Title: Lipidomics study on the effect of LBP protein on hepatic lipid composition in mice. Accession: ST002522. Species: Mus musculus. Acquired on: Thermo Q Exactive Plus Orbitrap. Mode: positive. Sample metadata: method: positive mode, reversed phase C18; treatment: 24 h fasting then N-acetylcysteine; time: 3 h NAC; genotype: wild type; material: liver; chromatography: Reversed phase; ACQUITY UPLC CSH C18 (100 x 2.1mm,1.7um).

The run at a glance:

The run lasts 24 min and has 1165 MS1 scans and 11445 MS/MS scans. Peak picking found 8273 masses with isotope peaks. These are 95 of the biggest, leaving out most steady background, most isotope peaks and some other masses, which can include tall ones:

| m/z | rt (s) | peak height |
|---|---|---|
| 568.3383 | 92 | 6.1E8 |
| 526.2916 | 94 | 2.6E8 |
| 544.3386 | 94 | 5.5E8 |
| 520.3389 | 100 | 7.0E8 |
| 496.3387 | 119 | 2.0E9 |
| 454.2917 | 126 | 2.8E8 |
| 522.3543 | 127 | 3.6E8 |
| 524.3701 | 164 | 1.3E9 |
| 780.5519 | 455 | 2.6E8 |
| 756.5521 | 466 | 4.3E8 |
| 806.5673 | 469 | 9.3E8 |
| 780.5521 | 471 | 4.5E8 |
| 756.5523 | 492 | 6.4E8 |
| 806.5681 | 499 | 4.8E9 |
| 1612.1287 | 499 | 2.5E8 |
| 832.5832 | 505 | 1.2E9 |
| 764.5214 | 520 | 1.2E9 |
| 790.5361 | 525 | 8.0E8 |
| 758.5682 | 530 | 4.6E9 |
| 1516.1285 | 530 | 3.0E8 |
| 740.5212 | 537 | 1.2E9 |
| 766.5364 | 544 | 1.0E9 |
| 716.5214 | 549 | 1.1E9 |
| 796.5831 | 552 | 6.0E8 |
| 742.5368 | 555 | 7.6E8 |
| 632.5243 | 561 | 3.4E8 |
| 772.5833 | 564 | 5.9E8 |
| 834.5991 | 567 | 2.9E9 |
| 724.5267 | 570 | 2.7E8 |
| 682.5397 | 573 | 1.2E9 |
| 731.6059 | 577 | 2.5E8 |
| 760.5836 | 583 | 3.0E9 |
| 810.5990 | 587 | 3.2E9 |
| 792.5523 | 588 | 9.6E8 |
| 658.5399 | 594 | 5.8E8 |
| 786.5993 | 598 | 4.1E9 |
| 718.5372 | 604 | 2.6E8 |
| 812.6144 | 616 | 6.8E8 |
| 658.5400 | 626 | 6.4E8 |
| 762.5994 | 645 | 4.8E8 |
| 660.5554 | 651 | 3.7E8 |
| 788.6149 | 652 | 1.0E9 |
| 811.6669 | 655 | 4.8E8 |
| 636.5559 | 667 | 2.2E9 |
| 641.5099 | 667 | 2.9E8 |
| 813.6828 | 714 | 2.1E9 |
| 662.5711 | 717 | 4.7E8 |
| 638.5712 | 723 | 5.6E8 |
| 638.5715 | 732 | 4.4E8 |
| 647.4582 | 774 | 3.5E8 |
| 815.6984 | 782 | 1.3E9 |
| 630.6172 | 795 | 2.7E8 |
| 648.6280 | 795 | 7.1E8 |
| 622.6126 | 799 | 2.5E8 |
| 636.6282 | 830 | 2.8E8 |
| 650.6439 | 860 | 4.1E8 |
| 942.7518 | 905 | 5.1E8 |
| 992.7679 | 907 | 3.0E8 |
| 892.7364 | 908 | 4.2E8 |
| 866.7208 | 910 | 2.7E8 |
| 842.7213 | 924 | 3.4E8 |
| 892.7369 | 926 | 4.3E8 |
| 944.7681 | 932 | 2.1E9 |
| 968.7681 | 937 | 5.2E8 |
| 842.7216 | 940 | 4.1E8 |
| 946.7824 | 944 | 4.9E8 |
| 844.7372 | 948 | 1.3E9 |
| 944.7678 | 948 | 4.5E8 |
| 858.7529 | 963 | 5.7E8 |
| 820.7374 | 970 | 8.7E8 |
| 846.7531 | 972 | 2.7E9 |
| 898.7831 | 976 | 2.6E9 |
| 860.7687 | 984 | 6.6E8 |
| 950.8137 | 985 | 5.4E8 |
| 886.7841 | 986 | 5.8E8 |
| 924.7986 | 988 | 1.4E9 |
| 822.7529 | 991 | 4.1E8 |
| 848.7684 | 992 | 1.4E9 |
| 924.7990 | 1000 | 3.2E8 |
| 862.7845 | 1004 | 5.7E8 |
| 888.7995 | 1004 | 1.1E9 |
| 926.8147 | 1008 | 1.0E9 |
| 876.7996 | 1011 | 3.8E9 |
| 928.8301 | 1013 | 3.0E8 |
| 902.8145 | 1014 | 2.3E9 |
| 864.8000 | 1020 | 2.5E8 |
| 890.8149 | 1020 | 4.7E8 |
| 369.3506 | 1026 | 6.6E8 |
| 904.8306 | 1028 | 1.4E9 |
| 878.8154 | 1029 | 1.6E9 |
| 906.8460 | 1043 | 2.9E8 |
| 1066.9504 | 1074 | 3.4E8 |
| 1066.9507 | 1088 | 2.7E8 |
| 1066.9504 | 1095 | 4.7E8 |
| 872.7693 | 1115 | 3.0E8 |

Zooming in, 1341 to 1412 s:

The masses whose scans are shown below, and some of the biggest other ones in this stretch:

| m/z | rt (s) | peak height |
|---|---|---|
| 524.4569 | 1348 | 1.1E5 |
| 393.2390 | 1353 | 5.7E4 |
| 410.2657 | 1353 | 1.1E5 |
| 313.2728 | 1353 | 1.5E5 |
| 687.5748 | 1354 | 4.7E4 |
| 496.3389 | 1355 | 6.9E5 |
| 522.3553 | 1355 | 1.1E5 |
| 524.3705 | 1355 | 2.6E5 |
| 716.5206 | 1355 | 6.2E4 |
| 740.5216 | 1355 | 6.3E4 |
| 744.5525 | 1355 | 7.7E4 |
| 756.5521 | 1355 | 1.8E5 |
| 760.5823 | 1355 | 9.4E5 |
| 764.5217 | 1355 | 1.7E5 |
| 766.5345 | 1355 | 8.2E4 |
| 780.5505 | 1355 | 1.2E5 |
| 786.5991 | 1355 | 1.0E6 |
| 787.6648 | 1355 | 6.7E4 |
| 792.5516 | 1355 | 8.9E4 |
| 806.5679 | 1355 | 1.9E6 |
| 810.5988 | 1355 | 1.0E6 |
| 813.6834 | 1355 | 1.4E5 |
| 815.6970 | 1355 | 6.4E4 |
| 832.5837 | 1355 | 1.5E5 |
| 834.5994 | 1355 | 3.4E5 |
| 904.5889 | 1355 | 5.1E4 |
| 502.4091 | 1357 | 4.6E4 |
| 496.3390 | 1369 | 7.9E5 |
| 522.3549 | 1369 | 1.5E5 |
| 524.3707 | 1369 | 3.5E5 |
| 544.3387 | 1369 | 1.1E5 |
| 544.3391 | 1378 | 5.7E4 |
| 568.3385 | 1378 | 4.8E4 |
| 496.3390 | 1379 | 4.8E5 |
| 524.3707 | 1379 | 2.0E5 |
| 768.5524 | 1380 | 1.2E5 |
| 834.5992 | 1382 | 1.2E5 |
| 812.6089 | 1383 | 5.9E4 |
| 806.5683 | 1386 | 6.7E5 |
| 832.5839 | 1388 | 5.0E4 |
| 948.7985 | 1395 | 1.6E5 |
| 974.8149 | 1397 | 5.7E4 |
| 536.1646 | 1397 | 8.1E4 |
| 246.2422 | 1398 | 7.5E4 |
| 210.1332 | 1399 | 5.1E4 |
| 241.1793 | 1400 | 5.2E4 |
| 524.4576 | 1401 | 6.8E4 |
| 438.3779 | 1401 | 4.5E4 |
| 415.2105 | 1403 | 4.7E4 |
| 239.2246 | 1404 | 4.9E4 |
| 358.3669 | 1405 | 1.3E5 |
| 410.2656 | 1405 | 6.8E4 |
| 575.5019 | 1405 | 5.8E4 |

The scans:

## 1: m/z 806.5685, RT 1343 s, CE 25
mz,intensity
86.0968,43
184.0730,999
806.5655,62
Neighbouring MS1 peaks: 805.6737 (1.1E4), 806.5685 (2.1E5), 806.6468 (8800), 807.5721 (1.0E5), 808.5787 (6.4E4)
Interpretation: Level 3: PC 38:6 | C46H80NO8P | [M+H]+.
Assigned peaks:
m/z 86.0968 C5H12N+
m/z 184.0730 C5H15NO4P+
m/z 806.5655 C46H81NO8P+ precursor

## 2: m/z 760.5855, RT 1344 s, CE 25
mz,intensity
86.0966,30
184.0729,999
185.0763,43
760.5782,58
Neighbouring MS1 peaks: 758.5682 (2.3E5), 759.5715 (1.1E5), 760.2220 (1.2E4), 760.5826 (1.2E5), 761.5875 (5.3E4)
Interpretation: [M+H]+ of PC 34:1, C42H82NO8P (rule-based lipid annotation).
Assigned peaks:
m/z 184.0729 C5H15NO4P+
m/z 760.5782 C42H83NO8P+ precursor

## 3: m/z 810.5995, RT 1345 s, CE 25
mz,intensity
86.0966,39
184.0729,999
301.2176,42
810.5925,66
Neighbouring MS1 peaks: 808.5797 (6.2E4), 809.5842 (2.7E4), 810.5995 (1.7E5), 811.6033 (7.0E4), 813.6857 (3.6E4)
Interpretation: PC 38:4, C46H84NO8P, [M+H]+; phosphatidylcholine by its class-specific fragments. Only the total of carbons and double bonds is known.
Assigned peaks:
m/z 184.0729 C5H15NO4P+
m/z 301.2176 C20H29O2+

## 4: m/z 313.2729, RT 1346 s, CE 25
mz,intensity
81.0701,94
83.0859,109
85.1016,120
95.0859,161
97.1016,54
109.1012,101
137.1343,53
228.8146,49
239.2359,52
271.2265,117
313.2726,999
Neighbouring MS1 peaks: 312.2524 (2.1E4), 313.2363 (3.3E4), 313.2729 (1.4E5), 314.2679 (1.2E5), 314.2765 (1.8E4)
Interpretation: Ion formula C19H37O3+; adduct and structure open. Estimated probability 1.00. Class: Glycerolipids.
Assigned peaks:
m/z 81.0701 C6H9+
m/z 83.0859 C6H11+
m/z 85.1016 C6H13+
m/z 95.0859 C7H11+
m/z 97.1016 C7H13+
m/z 109.1012 C8H13+
m/z 271.2265 C16H31O3+
m/z 313.2726 C19H37O3+ precursor

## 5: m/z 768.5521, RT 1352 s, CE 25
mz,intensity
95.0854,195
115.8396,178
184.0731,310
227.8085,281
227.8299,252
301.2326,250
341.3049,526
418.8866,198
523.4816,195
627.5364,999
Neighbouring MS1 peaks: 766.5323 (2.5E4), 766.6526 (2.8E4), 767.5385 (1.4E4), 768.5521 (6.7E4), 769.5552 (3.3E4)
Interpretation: Ion formula C43H79NO8P+; adduct and structure open. Estimated probability 1.00. Class: Glycerophospholipids.
Assigned peaks:
m/z 95.0854 C7H11+
m/z 184.0731 C5H15NO4P+
m/z 341.3049 C21H41O3+
m/z 627.5364 C41H71O4+

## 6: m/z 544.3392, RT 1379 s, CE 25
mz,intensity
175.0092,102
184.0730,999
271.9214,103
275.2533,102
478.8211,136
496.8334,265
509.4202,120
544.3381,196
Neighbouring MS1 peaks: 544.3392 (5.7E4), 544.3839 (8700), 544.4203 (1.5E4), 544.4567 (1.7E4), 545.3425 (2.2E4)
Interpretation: Ion formula probably C28H51NO7P+. Estimated probability 0.75. Class: Glycerophospholipids.
Assigned peaks:
m/z 184.0730 C5H15NO4P+
m/z 544.3381 C28H51NO7P+ precursor

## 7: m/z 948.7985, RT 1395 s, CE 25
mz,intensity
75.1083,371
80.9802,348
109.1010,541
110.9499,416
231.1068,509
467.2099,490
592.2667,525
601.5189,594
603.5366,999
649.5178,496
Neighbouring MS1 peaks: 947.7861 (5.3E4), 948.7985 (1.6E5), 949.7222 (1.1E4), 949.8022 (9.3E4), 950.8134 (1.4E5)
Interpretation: Likely formula C61H102O6 ([M+NH4]+, ion C61H106NO6+).

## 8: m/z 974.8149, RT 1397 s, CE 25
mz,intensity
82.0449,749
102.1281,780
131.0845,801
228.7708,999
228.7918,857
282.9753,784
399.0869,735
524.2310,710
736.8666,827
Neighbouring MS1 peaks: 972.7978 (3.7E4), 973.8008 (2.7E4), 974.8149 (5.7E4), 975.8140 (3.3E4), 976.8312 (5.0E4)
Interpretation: Ion formula probably C63H108NO6+. Some main peaks are unassigned, so the spectrum may be mixed.

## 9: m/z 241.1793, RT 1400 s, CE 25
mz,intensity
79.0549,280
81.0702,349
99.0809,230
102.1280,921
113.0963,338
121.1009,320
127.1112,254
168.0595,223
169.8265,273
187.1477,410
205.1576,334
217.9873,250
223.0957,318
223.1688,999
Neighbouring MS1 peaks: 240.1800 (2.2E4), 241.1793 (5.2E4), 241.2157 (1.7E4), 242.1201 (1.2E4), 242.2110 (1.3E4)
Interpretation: Ion formula C14H25O3+; adduct and structure open. Estimated probability 0.99.
Assigned peaks:
m/z 79.0549 C6H7+
m/z 81.0702 C6H9+
m/z 99.0809 C6H11O+
m/z 113.0963 C7H13O+
m/z 121.1009 C9H13+
m/z 127.1112 C8H15O+
m/z 187.1477 C14H19+
m/z 223.1688 C14H23O2+

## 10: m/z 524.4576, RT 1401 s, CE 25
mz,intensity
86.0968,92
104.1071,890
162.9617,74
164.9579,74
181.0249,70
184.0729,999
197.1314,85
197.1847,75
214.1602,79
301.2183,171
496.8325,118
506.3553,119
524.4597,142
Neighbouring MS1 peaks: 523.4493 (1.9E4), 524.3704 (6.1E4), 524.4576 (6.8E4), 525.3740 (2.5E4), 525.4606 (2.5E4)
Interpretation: By mass alone: 104.1071 C5H14NO+, 86.0968 C5H12N+. No formula scored well. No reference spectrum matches.

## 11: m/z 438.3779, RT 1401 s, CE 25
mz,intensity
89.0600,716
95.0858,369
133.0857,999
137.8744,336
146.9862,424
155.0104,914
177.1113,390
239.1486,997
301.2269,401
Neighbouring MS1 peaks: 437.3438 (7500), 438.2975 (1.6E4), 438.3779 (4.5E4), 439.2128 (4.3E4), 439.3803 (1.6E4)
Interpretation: Likely formula C23H48O6 ([M+NH4]+, ion C23H52NO6+). Estimated probability 0.87. Class: Organooxygen compounds. A better scan would help confirm this.
Ranked candidates for C23H48O6 [M+NH4]+:
2-[2-[2-[2-(2-tridecoxyethoxy)ethoxy]ethoxy]ethoxy]ethanol, CCCCCCCCCCCCCOCCOCCOCCOCCOCCO, p=0.10
CCCCCCCCCCCC(C)OCCOCCOCCOCCOCCO (in silico), p=0.05
other, p=0.85
Assigned peaks:
m/z 95.0858 C7H11+
m/z 239.1486 C10H23O6+

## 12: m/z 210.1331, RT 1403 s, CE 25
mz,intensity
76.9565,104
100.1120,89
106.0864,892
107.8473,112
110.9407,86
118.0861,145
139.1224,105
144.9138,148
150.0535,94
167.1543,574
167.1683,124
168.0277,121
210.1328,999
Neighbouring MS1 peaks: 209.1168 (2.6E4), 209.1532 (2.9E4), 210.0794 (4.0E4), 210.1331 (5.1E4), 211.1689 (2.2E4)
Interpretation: [M+H]+ of C8H19NO5; best candidate, uncertain: bis-tris, OCCN(CCO)C(CO)(CO)CO. The spectrum may be mixed.

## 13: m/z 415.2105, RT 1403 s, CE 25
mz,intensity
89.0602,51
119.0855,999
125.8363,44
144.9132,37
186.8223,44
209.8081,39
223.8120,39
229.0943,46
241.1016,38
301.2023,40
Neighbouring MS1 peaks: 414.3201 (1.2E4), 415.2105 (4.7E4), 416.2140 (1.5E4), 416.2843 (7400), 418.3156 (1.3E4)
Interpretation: Ion formula probably C24H31O6+. Estimated probability 0.82.
Ranked candidates:
Schizandrin, COc1cc2c(c(OC)c1OC)-c1c(cc(OC)c(OC)c1OC)CC(C)(O)C(C)C2 as [M+H-H2O]+, p=0.46
Dimethyldibenzylidene sorbitol, Cc1ccc(C2OC3COC(c4ccc(C)c(C)c4)OC3C(C(O)CO)O2)cc1C as [M+H]+, p=0.08
other, p=0.46
Assigned peaks:
m/z 119.0855 C9H11+

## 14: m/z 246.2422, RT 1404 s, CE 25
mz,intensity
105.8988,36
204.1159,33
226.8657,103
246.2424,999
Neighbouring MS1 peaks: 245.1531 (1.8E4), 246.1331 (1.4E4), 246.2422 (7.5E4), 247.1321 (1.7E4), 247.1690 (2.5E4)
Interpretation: Ion formula probably C14H32NO2+.

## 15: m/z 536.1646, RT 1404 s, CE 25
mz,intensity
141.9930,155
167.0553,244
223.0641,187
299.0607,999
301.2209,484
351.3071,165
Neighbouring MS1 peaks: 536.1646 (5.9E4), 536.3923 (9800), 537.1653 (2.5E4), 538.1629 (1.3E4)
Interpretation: Reads as siloxane background ion. Estimated probability 0.95.

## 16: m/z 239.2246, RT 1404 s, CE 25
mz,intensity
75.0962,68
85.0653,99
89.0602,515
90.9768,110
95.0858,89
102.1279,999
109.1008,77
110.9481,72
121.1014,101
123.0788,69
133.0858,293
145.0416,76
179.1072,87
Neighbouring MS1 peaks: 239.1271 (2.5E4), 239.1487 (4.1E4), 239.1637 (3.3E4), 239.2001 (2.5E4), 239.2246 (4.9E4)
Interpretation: By mass alone: 102.1279 C6H16N+. No formula scored well. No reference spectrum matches. The spectrum may be mixed.

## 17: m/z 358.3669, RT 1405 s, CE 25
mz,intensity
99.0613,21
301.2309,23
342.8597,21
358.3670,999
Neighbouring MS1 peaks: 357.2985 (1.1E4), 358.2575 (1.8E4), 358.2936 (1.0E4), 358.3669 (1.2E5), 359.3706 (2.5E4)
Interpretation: Ion formula probably C22H48NO2+.

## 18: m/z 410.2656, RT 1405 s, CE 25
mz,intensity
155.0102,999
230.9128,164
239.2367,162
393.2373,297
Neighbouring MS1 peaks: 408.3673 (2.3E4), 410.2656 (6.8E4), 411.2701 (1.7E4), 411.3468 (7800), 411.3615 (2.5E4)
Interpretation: Tentatively CPA(16:0/0:0), CCCCCCCCCCCCCCCC(=O)OCC1COP(=O)(O)O1 or a related isomer (C19H37O6P, [M+NH4]+). A better scan would help confirm this. Estimated probability 0.55.
Assigned peaks:
m/z 155.0102 C3H8O5P+
m/z 239.2367 C16H31O+

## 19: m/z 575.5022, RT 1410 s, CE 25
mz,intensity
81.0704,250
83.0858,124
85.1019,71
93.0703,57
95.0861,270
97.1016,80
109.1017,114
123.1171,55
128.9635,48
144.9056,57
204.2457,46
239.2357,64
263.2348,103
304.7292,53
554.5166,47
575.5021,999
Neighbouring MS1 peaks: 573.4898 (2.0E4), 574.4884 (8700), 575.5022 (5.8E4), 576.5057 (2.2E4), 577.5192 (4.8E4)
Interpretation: Ion formula probably C37H67O4+.
Assigned peaks:
m/z 81.0704 C6H9+
m/z 83.0858 C6H11+
m/z 85.1019 C6H13+
m/z 93.0703 C7H9+
m/z 95.0861 C7H11+
m/z 97.1016 C7H13+
m/z 109.1017 C8H13+
m/z 123.1171 C9H15+
m/z 575.5021 C37H67O4+ precursor

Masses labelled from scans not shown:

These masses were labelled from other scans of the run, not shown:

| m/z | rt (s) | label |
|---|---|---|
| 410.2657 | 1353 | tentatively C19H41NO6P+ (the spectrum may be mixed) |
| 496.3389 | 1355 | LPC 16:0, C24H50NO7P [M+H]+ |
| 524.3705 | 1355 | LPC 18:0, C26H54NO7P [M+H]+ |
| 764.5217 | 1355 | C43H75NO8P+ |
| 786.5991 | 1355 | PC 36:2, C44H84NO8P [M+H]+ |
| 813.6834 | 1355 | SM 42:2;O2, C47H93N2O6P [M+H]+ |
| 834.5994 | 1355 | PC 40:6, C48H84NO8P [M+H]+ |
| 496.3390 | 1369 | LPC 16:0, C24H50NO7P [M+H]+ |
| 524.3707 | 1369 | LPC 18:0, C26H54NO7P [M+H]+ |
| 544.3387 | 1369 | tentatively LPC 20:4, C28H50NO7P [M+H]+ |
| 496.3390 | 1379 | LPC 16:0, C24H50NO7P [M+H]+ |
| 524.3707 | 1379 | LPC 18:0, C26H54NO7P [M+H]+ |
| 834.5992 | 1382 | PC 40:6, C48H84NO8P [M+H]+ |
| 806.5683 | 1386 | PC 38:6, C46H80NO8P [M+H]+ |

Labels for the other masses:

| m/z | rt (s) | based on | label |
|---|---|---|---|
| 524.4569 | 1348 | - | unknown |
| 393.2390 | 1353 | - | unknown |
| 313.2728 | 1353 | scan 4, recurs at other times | C19H37O3+ (perhaps background, or a peak's tail) |
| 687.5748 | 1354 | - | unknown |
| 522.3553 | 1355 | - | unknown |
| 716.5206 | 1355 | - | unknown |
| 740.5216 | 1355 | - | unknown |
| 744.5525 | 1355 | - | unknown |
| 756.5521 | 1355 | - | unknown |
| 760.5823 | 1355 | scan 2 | PC 34:1, C42H82NO8P [M+H]+ |
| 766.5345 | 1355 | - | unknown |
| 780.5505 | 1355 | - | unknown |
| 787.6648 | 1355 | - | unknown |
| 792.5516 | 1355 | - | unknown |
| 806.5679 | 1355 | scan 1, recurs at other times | PC 38:6, C46H80NO8P [M+H]+ (perhaps background, or a peak's tail) |
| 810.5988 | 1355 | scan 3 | PC 38:4, C46H84NO8P [M+H]+ |
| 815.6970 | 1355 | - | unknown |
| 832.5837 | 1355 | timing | probably [M+Na]+ of the molecule that gives 810.5988 (PC 38:4) |
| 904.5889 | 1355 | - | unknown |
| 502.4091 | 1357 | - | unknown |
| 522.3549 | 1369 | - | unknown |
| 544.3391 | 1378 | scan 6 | tentatively C28H51NO7P+ |
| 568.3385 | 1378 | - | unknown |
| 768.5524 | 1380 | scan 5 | C43H79NO8P+ |
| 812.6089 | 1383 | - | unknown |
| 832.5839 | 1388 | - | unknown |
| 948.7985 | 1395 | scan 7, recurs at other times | probably C61H102O6 [M+NH4]+ (perhaps background, or a peak's tail) |
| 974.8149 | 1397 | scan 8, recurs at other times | tentatively C63H108NO6+ (the spectrum may be mixed) (perhaps background, or a peak's tail) |
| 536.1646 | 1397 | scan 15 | probably a siloxane background ion |
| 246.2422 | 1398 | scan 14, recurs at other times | tentatively C14H32NO2+ (perhaps background, or a peak's tail) |
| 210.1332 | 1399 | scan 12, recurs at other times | tentatively bis-tris, C8H19NO5 [M+H]+ (the spectrum may be mixed), usually a lab contaminant (perhaps background, or a peak's tail) |
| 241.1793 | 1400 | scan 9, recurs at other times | C14H25O3+ (perhaps background, or a peak's tail) |
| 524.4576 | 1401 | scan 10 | unknown |
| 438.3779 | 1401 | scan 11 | probably C23H48O6 [M+NH4]+ |
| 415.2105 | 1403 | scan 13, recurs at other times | tentatively C24H31O6+ (perhaps background, or a peak's tail) |
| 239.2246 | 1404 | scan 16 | unknown |
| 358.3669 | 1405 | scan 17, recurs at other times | tentatively C22H48NO2+ (perhaps background, or a peak's tail) |
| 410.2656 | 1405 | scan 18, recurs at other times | tentatively CPA(16:0/0:0) or an isomer, C19H37O6P [M+NH4]+ (perhaps background, or a peak's tail) |
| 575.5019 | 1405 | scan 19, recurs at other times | tentatively C37H67O4+ (perhaps background, or a peak's tail) |

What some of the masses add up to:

- At 1355 s, 2 masses probably come from one molecule, PC 38:4 (C46H84NO8P): 810.5988 [M+H]+ and 832.5837 [M+Na]+.